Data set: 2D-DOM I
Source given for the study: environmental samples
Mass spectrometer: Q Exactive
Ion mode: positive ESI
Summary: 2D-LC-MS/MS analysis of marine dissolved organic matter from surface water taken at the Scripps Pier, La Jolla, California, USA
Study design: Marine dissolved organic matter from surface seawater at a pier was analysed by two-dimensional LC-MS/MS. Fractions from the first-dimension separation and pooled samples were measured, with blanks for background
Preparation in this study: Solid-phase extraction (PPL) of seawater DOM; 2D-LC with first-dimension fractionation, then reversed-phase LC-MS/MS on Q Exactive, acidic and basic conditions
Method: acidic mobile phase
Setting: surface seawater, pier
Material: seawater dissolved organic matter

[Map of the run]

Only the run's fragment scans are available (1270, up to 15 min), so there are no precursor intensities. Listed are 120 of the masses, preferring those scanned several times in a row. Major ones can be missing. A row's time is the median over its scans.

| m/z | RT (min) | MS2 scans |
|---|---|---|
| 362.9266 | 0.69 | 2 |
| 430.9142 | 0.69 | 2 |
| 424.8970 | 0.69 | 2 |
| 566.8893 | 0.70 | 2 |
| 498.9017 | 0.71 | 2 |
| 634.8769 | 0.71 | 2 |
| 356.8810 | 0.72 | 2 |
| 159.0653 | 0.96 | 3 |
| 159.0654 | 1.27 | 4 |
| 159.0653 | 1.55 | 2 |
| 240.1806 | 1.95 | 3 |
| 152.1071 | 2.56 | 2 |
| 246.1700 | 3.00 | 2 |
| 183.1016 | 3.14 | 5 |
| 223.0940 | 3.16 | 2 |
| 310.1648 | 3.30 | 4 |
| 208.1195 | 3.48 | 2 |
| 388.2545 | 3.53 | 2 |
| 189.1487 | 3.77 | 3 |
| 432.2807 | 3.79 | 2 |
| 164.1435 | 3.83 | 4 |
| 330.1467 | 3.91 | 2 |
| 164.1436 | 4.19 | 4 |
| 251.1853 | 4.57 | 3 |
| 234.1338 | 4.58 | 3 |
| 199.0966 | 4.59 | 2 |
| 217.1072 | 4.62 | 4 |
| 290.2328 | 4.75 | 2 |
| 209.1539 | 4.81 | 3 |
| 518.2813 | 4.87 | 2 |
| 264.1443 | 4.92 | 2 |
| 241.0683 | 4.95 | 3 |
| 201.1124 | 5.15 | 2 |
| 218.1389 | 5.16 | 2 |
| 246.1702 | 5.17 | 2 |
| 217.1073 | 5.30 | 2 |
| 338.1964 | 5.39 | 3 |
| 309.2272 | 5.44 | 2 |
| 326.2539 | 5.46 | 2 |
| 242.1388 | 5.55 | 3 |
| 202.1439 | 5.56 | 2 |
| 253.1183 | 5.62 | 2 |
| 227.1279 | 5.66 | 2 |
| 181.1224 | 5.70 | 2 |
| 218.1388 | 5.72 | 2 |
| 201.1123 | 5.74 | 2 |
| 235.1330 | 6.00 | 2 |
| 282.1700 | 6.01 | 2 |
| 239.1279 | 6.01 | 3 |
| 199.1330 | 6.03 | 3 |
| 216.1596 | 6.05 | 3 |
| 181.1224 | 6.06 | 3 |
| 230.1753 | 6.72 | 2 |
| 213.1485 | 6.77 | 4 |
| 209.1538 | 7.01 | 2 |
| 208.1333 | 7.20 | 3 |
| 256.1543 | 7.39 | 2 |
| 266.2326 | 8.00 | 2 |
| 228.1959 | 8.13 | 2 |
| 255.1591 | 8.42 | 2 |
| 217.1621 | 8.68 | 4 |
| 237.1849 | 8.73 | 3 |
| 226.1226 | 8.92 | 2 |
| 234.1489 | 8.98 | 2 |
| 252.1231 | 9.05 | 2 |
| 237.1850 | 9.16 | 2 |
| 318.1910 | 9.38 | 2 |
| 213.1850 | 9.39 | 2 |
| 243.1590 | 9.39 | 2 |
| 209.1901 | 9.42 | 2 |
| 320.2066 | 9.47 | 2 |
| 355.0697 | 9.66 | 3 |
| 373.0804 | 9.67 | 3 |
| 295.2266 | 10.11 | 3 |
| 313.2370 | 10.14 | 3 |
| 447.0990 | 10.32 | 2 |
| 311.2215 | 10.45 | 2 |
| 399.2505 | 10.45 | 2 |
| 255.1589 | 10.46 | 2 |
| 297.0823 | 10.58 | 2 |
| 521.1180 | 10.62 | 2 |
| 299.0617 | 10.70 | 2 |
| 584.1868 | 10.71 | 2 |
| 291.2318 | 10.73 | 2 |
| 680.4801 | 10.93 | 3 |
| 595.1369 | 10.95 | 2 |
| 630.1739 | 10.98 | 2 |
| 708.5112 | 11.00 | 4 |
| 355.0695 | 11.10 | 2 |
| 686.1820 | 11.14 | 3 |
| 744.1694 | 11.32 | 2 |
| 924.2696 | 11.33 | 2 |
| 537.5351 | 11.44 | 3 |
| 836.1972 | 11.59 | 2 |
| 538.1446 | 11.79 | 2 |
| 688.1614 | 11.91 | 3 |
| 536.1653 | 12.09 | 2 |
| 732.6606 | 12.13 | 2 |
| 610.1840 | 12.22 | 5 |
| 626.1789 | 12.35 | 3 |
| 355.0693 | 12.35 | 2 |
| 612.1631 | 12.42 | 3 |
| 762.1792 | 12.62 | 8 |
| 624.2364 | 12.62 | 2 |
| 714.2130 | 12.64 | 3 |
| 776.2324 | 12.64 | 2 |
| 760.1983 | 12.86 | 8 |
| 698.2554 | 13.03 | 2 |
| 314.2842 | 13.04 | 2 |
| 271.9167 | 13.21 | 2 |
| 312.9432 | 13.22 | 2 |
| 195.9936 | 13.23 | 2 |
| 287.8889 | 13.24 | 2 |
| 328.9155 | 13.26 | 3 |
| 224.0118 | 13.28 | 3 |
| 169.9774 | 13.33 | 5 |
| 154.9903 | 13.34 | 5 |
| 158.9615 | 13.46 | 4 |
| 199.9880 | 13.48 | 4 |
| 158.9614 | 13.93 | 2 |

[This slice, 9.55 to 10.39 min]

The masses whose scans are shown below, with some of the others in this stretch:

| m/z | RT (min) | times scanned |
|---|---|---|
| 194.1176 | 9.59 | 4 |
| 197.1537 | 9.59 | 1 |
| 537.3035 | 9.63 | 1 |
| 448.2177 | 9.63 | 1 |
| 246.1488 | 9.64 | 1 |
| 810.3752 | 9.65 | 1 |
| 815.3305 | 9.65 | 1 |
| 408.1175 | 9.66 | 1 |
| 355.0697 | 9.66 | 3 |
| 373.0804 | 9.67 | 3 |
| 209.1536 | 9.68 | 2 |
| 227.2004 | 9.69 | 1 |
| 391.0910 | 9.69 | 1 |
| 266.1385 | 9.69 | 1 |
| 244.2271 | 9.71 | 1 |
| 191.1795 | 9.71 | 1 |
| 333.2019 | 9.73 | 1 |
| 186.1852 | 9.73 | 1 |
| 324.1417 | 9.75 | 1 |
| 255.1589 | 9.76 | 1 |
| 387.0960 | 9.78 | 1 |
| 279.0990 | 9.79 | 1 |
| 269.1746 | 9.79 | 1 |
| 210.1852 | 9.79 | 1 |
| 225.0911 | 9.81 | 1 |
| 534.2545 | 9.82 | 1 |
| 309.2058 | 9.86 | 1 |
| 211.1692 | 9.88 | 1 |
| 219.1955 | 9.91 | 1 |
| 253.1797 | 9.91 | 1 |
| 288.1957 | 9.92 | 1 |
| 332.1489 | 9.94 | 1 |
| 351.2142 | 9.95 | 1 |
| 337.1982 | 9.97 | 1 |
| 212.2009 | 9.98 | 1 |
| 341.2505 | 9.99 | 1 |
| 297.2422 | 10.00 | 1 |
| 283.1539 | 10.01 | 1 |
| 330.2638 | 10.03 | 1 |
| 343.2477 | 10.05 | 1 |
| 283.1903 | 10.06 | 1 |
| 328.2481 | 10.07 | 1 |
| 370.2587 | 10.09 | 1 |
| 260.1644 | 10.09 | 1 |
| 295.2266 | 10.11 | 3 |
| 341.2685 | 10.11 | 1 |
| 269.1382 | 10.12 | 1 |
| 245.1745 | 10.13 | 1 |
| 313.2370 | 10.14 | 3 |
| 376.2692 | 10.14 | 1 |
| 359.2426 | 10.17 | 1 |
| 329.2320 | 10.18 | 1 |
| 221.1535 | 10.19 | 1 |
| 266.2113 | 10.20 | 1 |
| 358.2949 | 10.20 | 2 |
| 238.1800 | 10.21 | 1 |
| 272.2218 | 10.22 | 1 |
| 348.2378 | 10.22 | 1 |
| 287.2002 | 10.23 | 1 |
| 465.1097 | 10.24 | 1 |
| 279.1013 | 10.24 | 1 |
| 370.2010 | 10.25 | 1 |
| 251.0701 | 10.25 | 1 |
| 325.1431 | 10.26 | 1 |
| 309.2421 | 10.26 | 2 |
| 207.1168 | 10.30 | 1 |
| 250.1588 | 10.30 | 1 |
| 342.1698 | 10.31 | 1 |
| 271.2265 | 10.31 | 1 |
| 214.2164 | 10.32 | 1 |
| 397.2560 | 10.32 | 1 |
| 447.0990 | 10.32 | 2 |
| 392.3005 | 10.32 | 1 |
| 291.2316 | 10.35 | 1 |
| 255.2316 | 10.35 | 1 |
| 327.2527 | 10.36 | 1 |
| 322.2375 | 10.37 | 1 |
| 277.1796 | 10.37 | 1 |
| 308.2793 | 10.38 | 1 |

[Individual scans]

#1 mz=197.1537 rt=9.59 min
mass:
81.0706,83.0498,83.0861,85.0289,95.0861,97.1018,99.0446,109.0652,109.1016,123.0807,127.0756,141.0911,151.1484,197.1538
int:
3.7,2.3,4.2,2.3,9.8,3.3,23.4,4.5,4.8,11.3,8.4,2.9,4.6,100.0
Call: Likely formula C12H20O2 ([M+H]+, ion C12H21O2+). Estimated probability 0.96.
Fragment ions:
81.0706 C6H9+ (C6H12O2 lost)
83.0498 C5H7O+ (C7H14O lost)
83.0861 C6H11+ (C6H10O2 lost)
85.0289 C4H5O2+ (C8H16 lost)
95.0861 C7H11+ (C5H10O2 lost)
97.1018 C7H13+ (C5H8O2 lost)
99.0446 C5H7O2+ (C7H14 lost)
109.0652 C7H9O+ (C5H12O lost)
109.1016 C8H13+ (C4H8O2 lost)
123.0807 C8H11O+ (C4H10O lost)
127.0756 C7H11O2+ (C5H10 lost)
141.0911 C8H13O2+ (C4H8 lost)
151.1484 C11H19+ (CH2O2 lost)
197.1538 C12H21O2+ precursor
Structure candidates for C12H20O2 [M+H]+, most likely first:
3,4,5-Trimethyl-5-pentyl-5H-furan-2-one, CCCCCC1(C)OC(=O)C(C)=C1C, p=0.09
2-hexyl-2,5-dimethylfuran-3-one, CCCCCCC1(C)OC(C)=CC1=O, p=0.04
4-hexyl-5,5-dimethylfuran-2-one, CCCCCCC1=CC(=O)OC1(C)C, p=0.03
not listed, p=0.84

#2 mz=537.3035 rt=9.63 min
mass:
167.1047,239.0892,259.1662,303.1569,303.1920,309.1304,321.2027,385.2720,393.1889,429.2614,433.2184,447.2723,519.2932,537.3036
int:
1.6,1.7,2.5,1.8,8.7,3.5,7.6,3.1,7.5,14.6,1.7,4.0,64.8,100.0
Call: Likely formula C27H46O9 ([M+Na]+, ion C27H46NaO9+). Estimated probability 0.99.
Fragment ions:
309.1304 C14H22NaO6+
385.2720 C23H38NaO3+ (C4H8O6 lost)
393.1889 C19H30NaO7+ (C8H16O2 lost)
429.2614 C24H38NaO5+ (C3H8O4 lost)
447.2723 C24H40NaO6+ (C3H6O3 lost)
519.2932 C27H44NaO8+ (H2O lost)
537.3036 C27H46NaO9+ precursor

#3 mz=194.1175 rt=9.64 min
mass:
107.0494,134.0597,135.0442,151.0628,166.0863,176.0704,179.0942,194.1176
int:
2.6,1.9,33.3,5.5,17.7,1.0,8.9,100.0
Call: Composition C11H16NO2+; not identified further. Estimated probability 1.00.
Fragment ions:
107.0494 C7H7O+ (C4H9NO lost)
134.0597 C8H8NO+ (C3H8O lost)
135.0442 C8H7O2+ (C3H9N lost)
151.0628 C8H9NO2+•
166.0863 C9H12NO2+ (C2H4 lost)
179.0942 C10H13NO2+•
194.1176 C11H16NO2+ precursor
Structure candidates, most likely first:
Ethyl 4-(dimethylamino)benzoate, CCOC(=O)c1ccc(N(C)C)cc1 as [M+H]+, p=0.24
2-ethoxy-4-[1-hydroxy-2-(methylamino)ethyl]phenol, CCOc1cc(C(O)CNC)ccc1O as [M+H-H2O]+, p=0.07
not listed, p=0.69

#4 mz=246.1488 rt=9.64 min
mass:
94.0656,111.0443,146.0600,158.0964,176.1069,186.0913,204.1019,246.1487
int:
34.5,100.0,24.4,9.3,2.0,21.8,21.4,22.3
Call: Likely formula C15H19NO2 ([M+H]+, ion C15H20NO2+). Estimated probability 0.82.
Fragment ions:
94.0656 C6H8N+ (C9H12O2 lost)
111.0443 C6H7O2+ (C9H13N lost)
146.0600 C9H8NO+ (C6H12O lost)
158.0964 C11H12N+ (C4H8O2 lost)
186.0913 C12H12NO+ (C3H8O lost)
204.1019 C12H14NO2+ (C3H6 lost)
246.1487 C15H20NO2+ precursor

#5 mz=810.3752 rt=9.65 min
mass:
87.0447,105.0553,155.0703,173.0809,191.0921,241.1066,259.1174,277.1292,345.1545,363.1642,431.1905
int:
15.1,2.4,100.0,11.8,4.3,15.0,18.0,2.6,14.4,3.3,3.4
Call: Likely CC(O)CC(=O)OC(C)CC(=O)OC(C)CC(=O)OC(C)CC(=O)OC(C)CC(=O)OC(C)CC(=O)OC(C)CC(=O)OC(C)CC(=O)OC(C)CC(=O)O (C36H56O19, [M+NH4]+). Estimated probability 0.75.
Fragment ions:
87.0447 C4H7O2+
155.0703 C8H11O3+
173.0809 C8H13O4+
191.0921 C8H15O5+
241.1066 C12H17O5+
259.1174 C12H19O6+
345.1545 C16H25O8+
Structure candidates for C36H56O19 [M+NH4]+, most likely first:
CC(O)CC(=O)OC(C)CC(=O)OC(C)CC(=O)OC(C)CC(=O)OC(C)CC(=O)OC(C)CC(=O)OC(C)CC(=O)OC(C)CC(=O)OC(C)CC(=O)O, p=0.75
not listed, p=0.25

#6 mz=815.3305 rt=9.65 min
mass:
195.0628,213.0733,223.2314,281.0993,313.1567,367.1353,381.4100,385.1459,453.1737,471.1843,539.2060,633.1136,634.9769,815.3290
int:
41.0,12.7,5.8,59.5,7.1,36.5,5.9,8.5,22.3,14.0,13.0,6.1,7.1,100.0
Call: Elutes with scan 5, and together they fit one molecule, C36H56O19, as [M+NH4]+ there and [M+Na]+ here. Likely CC(O)CC(=O)OC(C)CC(=O)OC(C)CC(=O)OC(C)CC(=O)OC(C)CC(=O)OC(C)CC(=O)OC(C)CC(=O)OC(C)CC(=O)OC(C)CC(=O)O (C36H56O19, [M+Na]+). Estimated probability 0.76.
Fragment ions:
195.0628 C8H12NaO4+
213.0733 C8H14NaO5+
281.0993 C12H18NaO6+
453.1737 C20H30NaO10+
471.1843 C20H32NaO11+
815.3290 C36H56NaO19+ precursor
Structure candidates for C36H56O19 [M+Na]+, most likely first:
CC(O)CC(=O)OC(C)CC(=O)OC(C)CC(=O)OC(C)CC(=O)OC(C)CC(=O)OC(C)CC(=O)OC(C)CC(=O)OC(C)CC(=O)OC(C)CC(=O)O, p=0.76
not listed, p=0.24

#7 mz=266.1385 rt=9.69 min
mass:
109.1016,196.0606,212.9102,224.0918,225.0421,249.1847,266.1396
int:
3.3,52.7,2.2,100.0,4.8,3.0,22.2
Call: Composition C14H20NO4+; not identified further. Estimated probability 0.99.
Fragment ions:
196.0606 C9H10NO4+ (C5H10 lost)
224.0918 C11H14NO4+ (C3H6 lost)
266.1396 C14H20NO4+ precursor

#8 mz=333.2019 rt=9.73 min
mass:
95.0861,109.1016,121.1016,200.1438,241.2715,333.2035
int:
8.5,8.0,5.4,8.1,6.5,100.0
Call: Likely formula C18H30O4 ([M+Na]+, ion C18H30NaO4+). This scan alone may not settle the call. Estimated probability 0.87.
Fragment ions:
95.0861 C7H11+
109.1016 C8H13+
121.1016 C9H13+
333.2035 C18H30NaO4+ precursor

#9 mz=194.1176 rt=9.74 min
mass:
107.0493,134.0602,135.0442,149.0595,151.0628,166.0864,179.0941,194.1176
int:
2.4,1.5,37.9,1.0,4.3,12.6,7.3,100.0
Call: Composition C11H16NO2+; not identified further. Estimated probability 1.00.
Fragment ions:
107.0493 C7H7O+ (C4H9NO lost)
135.0442 C8H7O2+ (C3H9N lost)
151.0628 C8H9NO2+•
166.0864 C9H12NO2+ (C2H4 lost)
179.0941 C10H13NO2+•
194.1176 C11H16NO2+ precursor
Structure candidates, most likely first:
Ethyl 4-(dimethylamino)benzoate, CCOC(=O)c1ccc(N(C)C)cc1 as [M+H]+, p=0.24
2-ethoxy-4-[1-hydroxy-2-(methylamino)ethyl]phenol, CCOc1cc(C(O)CNC)ccc1O as [M+H-H2O]+, p=0.07
not listed, p=0.69

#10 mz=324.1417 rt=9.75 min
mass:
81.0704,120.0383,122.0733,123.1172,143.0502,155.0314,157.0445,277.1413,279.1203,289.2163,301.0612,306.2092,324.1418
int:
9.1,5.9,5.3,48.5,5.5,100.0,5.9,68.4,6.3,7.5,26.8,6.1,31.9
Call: Likely formula C14H23NO6 ([M+Na]+, ion C14H23NNaO6+). Estimated probability 0.93.
Fragment ions:
81.0704 C6H9+
123.1172 C9H15+
143.0502 C10H7O+
155.0314 C5H8NaO4+ (C9H15NO2 lost)
279.1203 C13H20NaO5+ (CH3NO lost)
324.1418 C14H23NNaO6+ precursor

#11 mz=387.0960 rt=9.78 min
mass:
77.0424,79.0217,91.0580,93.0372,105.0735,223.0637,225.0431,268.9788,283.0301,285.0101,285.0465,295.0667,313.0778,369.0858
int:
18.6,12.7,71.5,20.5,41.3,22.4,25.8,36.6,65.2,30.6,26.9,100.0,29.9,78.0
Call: Mass differences fit H2O to 369.0858, C6H10O5 to 225.0431.

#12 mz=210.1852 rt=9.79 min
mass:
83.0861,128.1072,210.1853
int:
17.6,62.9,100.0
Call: Composition C13H24NO+; not identified further. Estimated probability 1.00.
Fragment ions:
83.0861 C6H11+ (C7H13NO lost)
128.1072 C7H14NO+ (C6H10 lost)
210.1853 C13H24NO+ precursor

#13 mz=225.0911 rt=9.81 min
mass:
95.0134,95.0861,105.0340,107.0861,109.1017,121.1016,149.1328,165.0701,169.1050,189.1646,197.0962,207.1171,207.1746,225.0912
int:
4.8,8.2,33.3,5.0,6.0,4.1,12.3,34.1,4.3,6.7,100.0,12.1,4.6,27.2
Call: Composition C15H13O2+; not identified further. Estimated probability 1.00.
Fragment ions:
95.0134 C5H3O2+ (C10H10 lost)
105.0340 C7H5O+ (C8H8O lost)
165.0701 C13H9+ (C2H4O2 lost)
197.0962 C14H13O+ (CO lost)
225.0912 C15H13O2+ precursor

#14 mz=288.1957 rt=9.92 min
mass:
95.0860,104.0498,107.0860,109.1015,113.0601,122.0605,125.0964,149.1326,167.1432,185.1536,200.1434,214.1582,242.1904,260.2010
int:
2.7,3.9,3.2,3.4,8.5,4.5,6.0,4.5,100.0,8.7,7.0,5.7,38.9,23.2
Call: Composition C18H26NO2+; not identified further. Estimated probability 0.99.
Fragment ions:
113.0601 C6H9O2+ (C12H17N lost)
122.0605 C7H8NO+ (C11H18O lost)
125.0964 C8H13O+ (C10H13NO lost)
149.1326 C11H17+ (C7H9NO2 lost)
167.1432 C11H19O+ (C7H7NO lost)
185.1536 C11H21O2+ (C7H5N lost)
200.1434 C14H18N+ (C4H8O2 lost)
242.1904 C17H24N+ (CH2O2 lost)
260.2010 C17H26NO+ (CO lost)

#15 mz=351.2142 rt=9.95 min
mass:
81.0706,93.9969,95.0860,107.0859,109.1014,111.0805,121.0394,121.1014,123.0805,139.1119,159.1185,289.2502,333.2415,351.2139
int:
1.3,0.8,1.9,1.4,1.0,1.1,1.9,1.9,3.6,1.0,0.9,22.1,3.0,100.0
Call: Tentative composition C18H32NaO5+. This ion alone may not settle the call.

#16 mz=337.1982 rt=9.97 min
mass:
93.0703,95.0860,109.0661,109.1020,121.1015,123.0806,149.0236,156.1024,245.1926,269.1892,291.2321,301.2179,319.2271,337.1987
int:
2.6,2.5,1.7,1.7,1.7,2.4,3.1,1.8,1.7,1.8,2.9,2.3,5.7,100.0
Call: Tentative composition C17H30NaO5+. This ion alone may not settle the call.

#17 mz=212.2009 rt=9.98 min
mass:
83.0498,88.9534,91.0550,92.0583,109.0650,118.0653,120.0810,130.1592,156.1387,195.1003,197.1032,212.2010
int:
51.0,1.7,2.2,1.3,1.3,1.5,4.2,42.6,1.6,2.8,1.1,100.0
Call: Likely formula C13H25NO ([M+H]+, ion C13H26NO+). Estimated probability 0.99.
Fragment ions:
83.0498 C5H7O+ (C8H19N lost)
91.0550 C7H7+
130.1592 C8H20N+ (C5H6O lost)
212.2010 C13H26NO+ precursor
Structure candidates for C13H25NO [M+H]+, most likely first:
CCCCCCCCNC(=O)C=C(C)C (in silico), p=0.19
N,N-dibutyl-3-methylbut-2-enamide, CCCCN(CCCC)C(=O)C=C(C)C, p=0.03
not listed, p=0.78

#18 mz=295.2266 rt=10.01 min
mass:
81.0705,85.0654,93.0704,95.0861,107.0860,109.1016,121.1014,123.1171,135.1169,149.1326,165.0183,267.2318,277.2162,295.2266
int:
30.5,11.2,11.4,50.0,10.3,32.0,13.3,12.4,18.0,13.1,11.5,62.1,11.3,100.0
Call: Composition C18H31O3+; not identified further. Estimated probability 1.00.
Fragment ions:
81.0705 C6H9+
85.0654 C5H9O+
93.0704 C7H9+
95.0861 C7H11+
107.0860 C8H11+ (C10H20O3 lost)
109.1016 C8H13+ (C10H18O3 lost)
121.1014 C9H13+ (C9H18O3 lost)
123.1171 C9H15+ (C9H16O3 lost)
135.1169 C10H15+ (C8H16O3 lost)
149.1326 C11H17+ (C7H14O3 lost)
267.2318 C17H31O2+ (CO lost)
277.2162 C18H29O2+ (H2O lost)
295.2266 C18H31O3+ precursor

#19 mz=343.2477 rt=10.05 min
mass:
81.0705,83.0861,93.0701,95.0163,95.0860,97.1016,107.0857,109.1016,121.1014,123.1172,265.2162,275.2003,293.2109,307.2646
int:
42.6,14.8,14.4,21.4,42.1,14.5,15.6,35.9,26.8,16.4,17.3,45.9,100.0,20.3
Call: Likely formula C19H34O5 ([M+H]+, ion C19H35O5+). Estimated probability 0.88.
Fragment ions:
81.0705 C6H9+
83.0861 C6H11+
93.0701 C7H9+
95.0860 C7H11+
97.1016 C7H13+
107.0857 C8H11+
109.1016 C8H13+
121.1014 C9H13+
123.1172 C9H15+
265.2162 C17H29O2+ (C2H6O3 lost)
275.2003 C18H27O2+
293.2109 C18H29O3+
Structure candidates for C19H34O5 [M+H]+, most likely first:
13-Hydroxy-9-methoxy-10-oxo-11-octadecenoic acid, CCCCCC(O)C=CC(=O)C(CCCCCCCC(=O)O)OC, p=0.09
not listed, p=0.91

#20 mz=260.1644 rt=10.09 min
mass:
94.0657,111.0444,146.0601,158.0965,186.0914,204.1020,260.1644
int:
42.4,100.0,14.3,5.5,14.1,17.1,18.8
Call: Composition C16H22NO2+; not identified further. Estimated probability 0.99.
Fragment ions:
94.0657 C6H8N+ (C10H14O2 lost)
111.0444 C6H7O2+ (C10H15N lost)
146.0601 C9H8NO+ (C7H14O lost)
158.0965 C11H12N+ (C5H10O2 lost)
186.0914 C12H12NO+ (C4H10O lost)
204.1020 C12H14NO2+ (C4H8 lost)
260.1644 C16H22NO2+ precursor

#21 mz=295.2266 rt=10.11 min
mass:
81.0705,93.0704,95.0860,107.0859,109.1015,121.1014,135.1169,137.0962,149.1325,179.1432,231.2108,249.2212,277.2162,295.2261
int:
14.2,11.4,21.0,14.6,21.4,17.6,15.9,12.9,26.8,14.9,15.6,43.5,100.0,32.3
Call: Composition C18H31O3+; not identified further. Estimated probability 1.00.
Fragment ions:
81.0705 C6H9+
93.0704 C7H9+
95.0860 C7H11+
107.0859 C8H11+ (C10H20O3 lost)
109.1015 C8H13+ (C10H18O3 lost)
121.1014 C9H13+ (C9H18O3 lost)
135.1169 C10H15+ (C8H16O3 lost)
137.0962 C9H13O+ (C9H18O2 lost)
149.1325 C11H17+ (C7H14O3 lost)
179.1432 C12H19O+ (C6H12O2 lost)
231.2108 C17H27+ (CH2O2 + H2O lost)
249.2212 C17H29O+ (CH2O2 lost)
277.2162 C18H29O2+ (H2O lost)
295.2261 C18H31O3+ precursor

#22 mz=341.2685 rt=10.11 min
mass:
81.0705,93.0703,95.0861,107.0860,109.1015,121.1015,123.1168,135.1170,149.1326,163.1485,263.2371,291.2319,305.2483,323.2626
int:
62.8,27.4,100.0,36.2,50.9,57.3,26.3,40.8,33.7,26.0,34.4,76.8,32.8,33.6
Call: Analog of FA 20:2; mass difference +31.9898, +O2. That gives C20H36O4 ([M+H]+). The scaffold is a hypothesis.
Fragment ions:
81.0705 C6H9+
93.0703 C7H9+
95.0861 C7H11+
107.0860 C8H11+
109.1015 C8H13+
121.1015 C9H13+
123.1168 C9H15+
135.1170 C10H15+
149.1326 C11H17+ (C9H20O4 lost)
163.1485 C12H19+ (C8H18O4 lost)
305.2483 C20H33O2+ (2 H2O lost)

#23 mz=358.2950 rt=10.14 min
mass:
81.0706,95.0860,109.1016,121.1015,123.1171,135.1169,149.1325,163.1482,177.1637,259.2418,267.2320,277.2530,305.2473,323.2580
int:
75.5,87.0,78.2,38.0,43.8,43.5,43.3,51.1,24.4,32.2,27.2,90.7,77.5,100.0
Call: Likely formula C20H36O4 ([M+NH4]+, ion C20H40NO4+). Estimated probability 0.97.
Fragment ions:
81.0706 C6H9+
95.0860 C7H11+
109.1016 C8H13+
121.1015 C9H13+
123.1171 C9H15+
135.1169 C10H15+
149.1325 C11H17+
163.1482 C12H19+
177.1637 C13H21+
259.2418 C19H31+
267.2320 C17H31O2+ (C3H9NO2 lost)
277.2530 C19H33O+
305.2473 C20H33O2+ (2 H2O + NH3 lost)
323.2580 C20H35O3+ (H2O + NH3 lost)

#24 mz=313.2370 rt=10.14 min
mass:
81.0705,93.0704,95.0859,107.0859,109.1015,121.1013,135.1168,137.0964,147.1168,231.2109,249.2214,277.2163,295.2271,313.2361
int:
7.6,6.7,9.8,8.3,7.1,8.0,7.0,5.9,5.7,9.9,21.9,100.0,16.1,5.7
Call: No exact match. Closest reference: FA 18:2;O3 ([M+H-H2O]+ 311.2217), shifted by +2.0157 (+H2). That gives C18H33O4+. Likely change: two more hydrogens (a reduced form). The link is tentative.
Fragment ions:
81.0705 C6H9+
93.0704 C7H9+
95.0859 C7H11+
107.0859 C8H11+
109.1015 C8H13+
121.1013 C9H13+ (C9H20O4 lost)
135.1168 C10H15+ (C8H18O4 lost)
137.0964 C9H13O+ (C9H20O3 lost)
147.1168 C11H15+
231.2109 C17H27+
277.2163 C18H29O2+ (2 H2O lost)
295.2271 C18H31O3+ (H2O lost)
313.2361 C18H33O4+ precursor

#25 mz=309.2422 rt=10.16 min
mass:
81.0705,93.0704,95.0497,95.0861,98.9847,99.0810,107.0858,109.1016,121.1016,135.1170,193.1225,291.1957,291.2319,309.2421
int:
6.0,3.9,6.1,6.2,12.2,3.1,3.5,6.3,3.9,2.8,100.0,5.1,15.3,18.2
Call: Composition C19H33O3+; not identified further. Estimated probability 0.99.
Fragment ions:
81.0705 C6H9+
95.0497 C6H7O+
95.0861 C7H11+
109.1016 C8H13+
193.1225 C12H17O2+ (C7H16O lost)
291.2319 C19H31O2+ (H2O lost)
309.2421 C19H33O3+ precursor

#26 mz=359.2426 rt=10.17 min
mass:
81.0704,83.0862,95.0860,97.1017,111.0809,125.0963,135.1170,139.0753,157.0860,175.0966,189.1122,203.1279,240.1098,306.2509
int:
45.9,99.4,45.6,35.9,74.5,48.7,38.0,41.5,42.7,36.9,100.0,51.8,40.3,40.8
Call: Likely formula C19H34O6 ([M+H]+, ion C19H35O6+). This scan alone may not settle the call. Estimated probability 0.91.
Fragment ions:
81.0704 C6H9+
83.0862 C6H11+
95.0860 C7H11+
97.1017 C7H13+
111.0809 C7H11O+
125.0963 C8H13O+
135.1170 C10H15+
139.0753 C8H11O2+
157.0860 C8H13O3+
175.0966 C8H15O4+ (C11H20O2 lost)
189.1122 C9H17O4+ (C10H18O2 lost)
203.1279 C10H19O4+ (C9H16O2 lost)

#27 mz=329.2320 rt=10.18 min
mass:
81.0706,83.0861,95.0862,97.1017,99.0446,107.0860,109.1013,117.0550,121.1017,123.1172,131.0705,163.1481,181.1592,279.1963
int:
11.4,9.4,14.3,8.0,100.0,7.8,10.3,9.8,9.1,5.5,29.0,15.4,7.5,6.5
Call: Composition C18H33O5+; not identified further. Estimated probability 0.99.
Fragment ions:
81.0706 C6H9+
83.0861 C6H11+
95.0862 C7H11+
97.1017 C7H13+
99.0446 C5H7O2+
107.0860 C8H11+
109.1013 C8H13+
117.0550 C5H9O3+
121.1017 C9H13+
123.1172 C9H15+
131.0705 C6H11O3+ (C12H22O2 lost)
163.1481 C12H19+ (C6H14O5 lost)
181.1592 C12H21O+ (C6H12O4 lost)
279.1963 C17H27O3+

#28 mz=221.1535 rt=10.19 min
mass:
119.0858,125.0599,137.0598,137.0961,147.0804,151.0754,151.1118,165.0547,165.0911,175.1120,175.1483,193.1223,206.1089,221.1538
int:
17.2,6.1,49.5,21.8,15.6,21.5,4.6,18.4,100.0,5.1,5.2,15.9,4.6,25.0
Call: Composition C14H21O2+; not identified further. Estimated probability 1.00.
Fragment ions:
119.0858 C9H11+ (C5H10O2 lost)
125.0599 C7H9O2+ (C7H12 lost)
137.0598 C8H9O2+ (C6H12 lost)
137.0961 C9H13O+ (C5H8O lost)
147.0804 C10H11O+ (C4H10O lost)
151.0754 C9H11O2+ (C5H10 lost)
151.1118 C10H15O+ (C4H6O lost)
165.0911 C10H13O2+ (C4H8 lost)
175.1120 C12H15O+ (C2H6O lost)
175.1483 C13H19+ (CH2O2 lost)
193.1223 C12H17O2+ (C2H4 lost)
221.1538 C14H21O2+ precursor

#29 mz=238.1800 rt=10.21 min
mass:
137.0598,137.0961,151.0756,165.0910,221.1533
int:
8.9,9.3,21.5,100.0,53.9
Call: Composition C14H24NO2+; not identified further. Estimated probability 1.00.
Fragment ions:
137.0598 C8H9O2+ (C6H15N lost)
137.0961 C9H13O+ (C5H11NO lost)
151.0756 C9H11O2+ (C5H13N lost)
165.0910 C10H13O2+ (C4H11N lost)
221.1533 C14H21O2+ (NH3 lost)

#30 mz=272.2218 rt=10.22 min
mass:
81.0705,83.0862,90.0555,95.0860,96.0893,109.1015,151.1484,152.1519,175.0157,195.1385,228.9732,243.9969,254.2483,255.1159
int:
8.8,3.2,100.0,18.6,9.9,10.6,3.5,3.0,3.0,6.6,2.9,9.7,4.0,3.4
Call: Likely formula C15H29NO3 ([M+H]+, ion C15H30NO3+). Estimated probability 0.98.
Fragment ions:
81.0705 C6H9+ (C9H21NO3 lost)
90.0555 C3H8NO2+ (C12H22O lost)
95.0860 C7H11+ (C8H19NO3 lost)
109.1015 C8H13+ (C7H17NO3 lost)
195.1385 C12H19O2+

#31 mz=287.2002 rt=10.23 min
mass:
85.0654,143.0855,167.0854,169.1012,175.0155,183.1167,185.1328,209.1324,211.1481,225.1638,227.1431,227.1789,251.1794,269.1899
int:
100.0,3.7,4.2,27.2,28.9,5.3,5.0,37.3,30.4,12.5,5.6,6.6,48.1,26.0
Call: Composition C19H27O2+; not identified further. Estimated probability 0.99.
Fragment ions:
85.0654 C5H9O+
169.1012 C13H13+ (C6H14O2 lost)
183.1167 C14H15+ (C5H12O2 lost)
185.1328 C14H17+ (C5H10O2 lost)
209.1324 C16H17+
211.1481 C16H19+ (C3H8O2 lost)
225.1638 C17H21+ (C2H6O2 lost)
227.1431 C16H19O+ (C3H8O lost)
227.1789 C17H23+ (C2H4O2 lost)
251.1794 C19H23+ (2 H2O lost)
269.1899 C19H25O+ (H2O lost)

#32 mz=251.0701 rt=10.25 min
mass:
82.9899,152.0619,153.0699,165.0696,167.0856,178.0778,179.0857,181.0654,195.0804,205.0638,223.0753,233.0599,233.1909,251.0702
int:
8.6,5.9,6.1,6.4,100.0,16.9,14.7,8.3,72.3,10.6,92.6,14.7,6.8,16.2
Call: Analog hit: 2',5'-dihydroxychalcone | O=C(C=Cc1ccccc1)c1cc(O)ccc1O | [M+H-H2O]+ | delta +27.9949 | +CO. Ion formula C16H11O3+. Treat the relationship as a lead only.
Fragment ions:
153.0699 C12H9+ (C4H2O3 lost)
165.0696 C13H9+ (C3H2O3 lost)
167.0856 C13H11+ (C3O3 lost)
178.0778 C14H10+•
179.0857 C14H11+ (C2O3 lost)
181.0654 C13H9O+ (C3H2O2 lost)
195.0804 C14H11O+ (C2O2 lost)
223.0753 C15H11O2+ (CO lost)
251.0702 C16H11O3+ precursor

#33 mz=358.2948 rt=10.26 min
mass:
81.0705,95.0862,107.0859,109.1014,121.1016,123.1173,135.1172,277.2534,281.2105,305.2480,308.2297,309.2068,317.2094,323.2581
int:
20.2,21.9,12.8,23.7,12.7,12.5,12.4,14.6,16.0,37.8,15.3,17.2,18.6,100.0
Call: Likely formula C20H36O4 ([M+NH4]+, ion C20H40NO4+). Estimated probability 0.94.
Fragment ions:
81.0705 C6H9+
95.0862 C7H11+
107.0859 C8H11+
109.1014 C8H13+
121.1016 C9H13+
123.1173 C9H15+
135.1172 C10H15+
277.2534 C19H33O+
305.2480 C20H33O2+ (2 H2O + NH3 lost)
323.2581 C20H35O3+ (H2O + NH3 lost)

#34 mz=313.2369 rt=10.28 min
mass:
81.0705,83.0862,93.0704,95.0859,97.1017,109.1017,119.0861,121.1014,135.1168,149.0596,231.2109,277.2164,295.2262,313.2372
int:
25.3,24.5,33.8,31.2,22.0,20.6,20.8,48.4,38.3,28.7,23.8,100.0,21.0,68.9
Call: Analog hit: FA 18:2;O3 | [M+H-H2O]+ | delta +2.0157 | +H2. Ion formula C18H33O4+. Reads as two more hydrogens (a reduced form). The formula is firmer than the structure.
Fragment ions:
81.0705 C6H9+
83.0862 C6H11+
93.0704 C7H9+
95.0859 C7H11+
97.1017 C7H13+
109.1017 C8H13+
119.0861 C9H11+
121.1014 C9H13+ (C9H20O4 lost)
135.1168 C10H15+ (C8H18O4 lost)
231.2109 C17H27+
277.2164 C18H29O2+ (2 H2O lost)
295.2262 C18H31O3+ (H2O lost)
313.2372 C18H33O4+ precursor

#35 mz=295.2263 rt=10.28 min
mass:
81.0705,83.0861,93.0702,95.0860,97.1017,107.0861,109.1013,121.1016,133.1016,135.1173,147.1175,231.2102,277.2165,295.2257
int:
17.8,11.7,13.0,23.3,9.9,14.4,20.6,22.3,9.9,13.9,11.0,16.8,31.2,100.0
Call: Composition C18H31O3+; not identified further. Estimated probability 1.00.
Fragment ions:
81.0705 C6H9+
83.0861 C6H11+
93.0702 C7H9+
95.0860 C7H11+
97.1017 C7H13+ (C11H18O3 lost)
107.0861 C8H11+ (C10H20O3 lost)
109.1013 C8H13+ (C10H18O3 lost)
121.1016 C9H13+ (C9H18O3 lost)
133.1016 C10H13+ (C8H18O3 lost)
135.1173 C10H15+ (C8H16O3 lost)
147.1175 C11H15+ (C7H16O3 lost)
231.2102 C17H27+ (CH2O2 + H2O lost)
277.2165 C18H29O2+ (H2O lost)
295.2257 C18H31O3+ precursor

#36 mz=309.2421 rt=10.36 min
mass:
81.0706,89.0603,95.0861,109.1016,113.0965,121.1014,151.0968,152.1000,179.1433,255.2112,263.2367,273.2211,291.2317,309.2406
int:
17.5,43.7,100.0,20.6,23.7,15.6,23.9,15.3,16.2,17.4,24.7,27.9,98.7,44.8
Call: Composition C19H33O3+; not identified further. Estimated probability 1.00.
Fragment ions:
81.0706 C6H9+
95.0861 C7H11+
109.1016 C8H13+
113.0965 C7H13O+ (C12H20O2 lost)
121.1014 C9H13+ (C10H20O3 lost)
179.1433 C12H19O+ (C7H14O2 lost)
255.2112 C19H27+ (3 H2O lost)
263.2367 C18H31O+ (CH2O2 lost)
273.2211 C19H29O+ (2 H2O lost)
291.2317 C19H31O2+ (H2O lost)
309.2406 C19H33O3+ precursor

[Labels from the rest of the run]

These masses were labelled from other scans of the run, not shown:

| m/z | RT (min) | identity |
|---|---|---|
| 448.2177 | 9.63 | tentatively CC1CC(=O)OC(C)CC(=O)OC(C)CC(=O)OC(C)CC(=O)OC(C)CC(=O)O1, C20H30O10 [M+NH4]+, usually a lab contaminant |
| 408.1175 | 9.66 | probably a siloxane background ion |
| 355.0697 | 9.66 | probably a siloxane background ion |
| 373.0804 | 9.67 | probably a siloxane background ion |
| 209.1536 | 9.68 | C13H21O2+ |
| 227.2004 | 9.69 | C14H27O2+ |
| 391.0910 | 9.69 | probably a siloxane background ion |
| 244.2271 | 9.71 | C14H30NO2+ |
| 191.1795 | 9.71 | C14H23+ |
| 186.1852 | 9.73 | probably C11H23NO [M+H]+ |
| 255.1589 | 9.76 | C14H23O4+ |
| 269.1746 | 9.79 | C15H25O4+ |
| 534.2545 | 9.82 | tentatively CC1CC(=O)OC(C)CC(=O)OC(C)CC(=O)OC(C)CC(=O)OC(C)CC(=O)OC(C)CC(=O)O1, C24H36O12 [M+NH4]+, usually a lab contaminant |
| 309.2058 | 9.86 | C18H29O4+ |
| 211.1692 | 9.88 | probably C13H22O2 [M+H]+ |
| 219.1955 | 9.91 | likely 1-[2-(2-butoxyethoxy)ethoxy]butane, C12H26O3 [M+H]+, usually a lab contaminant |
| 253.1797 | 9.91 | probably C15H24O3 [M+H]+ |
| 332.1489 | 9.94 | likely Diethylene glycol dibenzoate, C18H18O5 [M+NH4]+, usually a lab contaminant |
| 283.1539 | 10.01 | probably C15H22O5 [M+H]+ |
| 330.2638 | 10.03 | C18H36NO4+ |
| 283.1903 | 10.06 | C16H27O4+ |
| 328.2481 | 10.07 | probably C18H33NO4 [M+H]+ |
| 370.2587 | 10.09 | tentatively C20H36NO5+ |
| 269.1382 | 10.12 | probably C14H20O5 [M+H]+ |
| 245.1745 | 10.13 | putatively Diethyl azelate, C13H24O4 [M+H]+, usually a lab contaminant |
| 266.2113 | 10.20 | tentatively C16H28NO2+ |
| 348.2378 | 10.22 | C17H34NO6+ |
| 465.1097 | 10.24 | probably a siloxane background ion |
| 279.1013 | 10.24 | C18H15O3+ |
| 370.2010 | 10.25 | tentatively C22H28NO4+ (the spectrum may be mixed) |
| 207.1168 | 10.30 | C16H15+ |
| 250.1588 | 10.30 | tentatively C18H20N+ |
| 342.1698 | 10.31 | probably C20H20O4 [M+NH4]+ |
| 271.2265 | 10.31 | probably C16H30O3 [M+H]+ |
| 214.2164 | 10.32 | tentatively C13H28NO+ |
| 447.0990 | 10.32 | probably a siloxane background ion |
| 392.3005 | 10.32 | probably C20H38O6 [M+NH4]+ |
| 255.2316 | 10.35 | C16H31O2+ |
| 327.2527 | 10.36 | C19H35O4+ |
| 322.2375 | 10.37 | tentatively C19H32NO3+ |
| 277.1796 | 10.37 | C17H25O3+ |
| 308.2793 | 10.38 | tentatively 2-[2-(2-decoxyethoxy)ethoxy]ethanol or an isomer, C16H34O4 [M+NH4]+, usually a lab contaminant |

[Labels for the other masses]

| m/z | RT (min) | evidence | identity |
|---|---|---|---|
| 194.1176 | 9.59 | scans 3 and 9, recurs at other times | C11H16NO2+ (perhaps background, or a peak's tail) |
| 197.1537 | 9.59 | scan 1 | probably C12H20O2 [M+H]+ |
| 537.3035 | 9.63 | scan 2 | probably C27H46O9 [M+Na]+ |
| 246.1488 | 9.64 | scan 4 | probably C15H19NO2 [M+H]+ |
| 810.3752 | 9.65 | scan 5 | likely CC(O)CC(=O)OC(C)CC(=O)OC(C)CC(=O)OC(C)CC(=O)OC(C)CC(=O)OC(C)CC(=O)OC(C)CC(=O)OC(C)CC(=O)OC(C)CC(=O)O, C36H56O19 [M+NH4]+, usually a lab contaminant |
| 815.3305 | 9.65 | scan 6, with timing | probably [M+Na]+ of the molecule that gives 810.3752 (C36H56O19), usually a lab contaminant |
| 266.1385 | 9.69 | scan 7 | C14H20NO4+ |
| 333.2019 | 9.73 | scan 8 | probably C18H30O4 [M+Na]+ |
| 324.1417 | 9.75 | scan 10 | probably C14H23NO6 [M+Na]+ |
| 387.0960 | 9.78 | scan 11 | unknown |
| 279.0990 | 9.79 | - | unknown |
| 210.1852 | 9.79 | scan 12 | C13H24NO+ |
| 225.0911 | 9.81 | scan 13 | C15H13O2+ |
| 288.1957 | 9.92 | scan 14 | C18H26NO2+ |
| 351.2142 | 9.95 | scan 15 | tentatively C18H32NaO5+ |
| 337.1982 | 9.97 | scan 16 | tentatively C17H30NaO5+ |
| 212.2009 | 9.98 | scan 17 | probably C13H25NO [M+H]+ |
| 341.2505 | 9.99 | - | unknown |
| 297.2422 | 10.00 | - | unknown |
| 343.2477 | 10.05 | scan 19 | probably C19H34O5 [M+H]+ |
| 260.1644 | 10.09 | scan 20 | C16H22NO2+ |
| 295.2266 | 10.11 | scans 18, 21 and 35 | C18H31O3+ |
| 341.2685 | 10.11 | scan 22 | probably C20H36O4 [M+H]+ |
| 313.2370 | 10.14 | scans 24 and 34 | C18H33O4+ |
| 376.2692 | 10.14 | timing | probably [M+NH4]+ of the molecule that gives 359.2426 (C19H34O6) |
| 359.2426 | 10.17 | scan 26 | probably C19H34O6 [M+H]+ |
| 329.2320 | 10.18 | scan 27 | C18H33O5+ |
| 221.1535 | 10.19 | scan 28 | C14H21O2+ |
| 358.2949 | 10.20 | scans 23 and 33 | probably C20H36O4 [M+NH4]+ |
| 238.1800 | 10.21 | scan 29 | C14H24NO2+ |
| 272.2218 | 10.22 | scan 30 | probably C15H29NO3 [M+H]+ |
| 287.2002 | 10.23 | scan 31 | C19H27O2+ |
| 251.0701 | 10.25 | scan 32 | C16H11O3+ |
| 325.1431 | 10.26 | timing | probably [M+H]+ of the molecule that gives 342.1698 (C20H20O4) |
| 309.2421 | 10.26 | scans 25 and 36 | C19H33O3+ |
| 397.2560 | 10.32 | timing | probably [M+Na]+ of the molecule that gives 392.3005 (C20H38O6) |
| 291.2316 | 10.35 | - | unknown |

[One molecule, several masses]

- At 9.65 min, 2 masses probably come from one molecule, likely CC(O)CC(=O)OC(C)CC(=O)OC(C)CC(=O)OC(C)CC(=O)OC(C)CC(=O)OC(C)CC(=O)OC(C)CC(=O)OC(C)CC(=O)OC(C)CC(=O)O (C36H56O19), usually a lab contaminant: 810.3752 [M+NH4]+ and 815.3305 [M+Na]+.
- At 10.17 min, 2 masses probably come from one molecule, C19H34O6: 359.2426 [M+H]+ and 376.2692 [M+NH4]+.
- At 10.31 min, 2 masses probably come from one molecule, C20H20O4: 342.1698 [M+NH4]+ and 325.1431 [M+H]+.
- At 10.32 min, 2 masses probably come from one molecule, C20H38O6: 392.3005 [M+NH4]+ and 397.2560 [M+Na]+.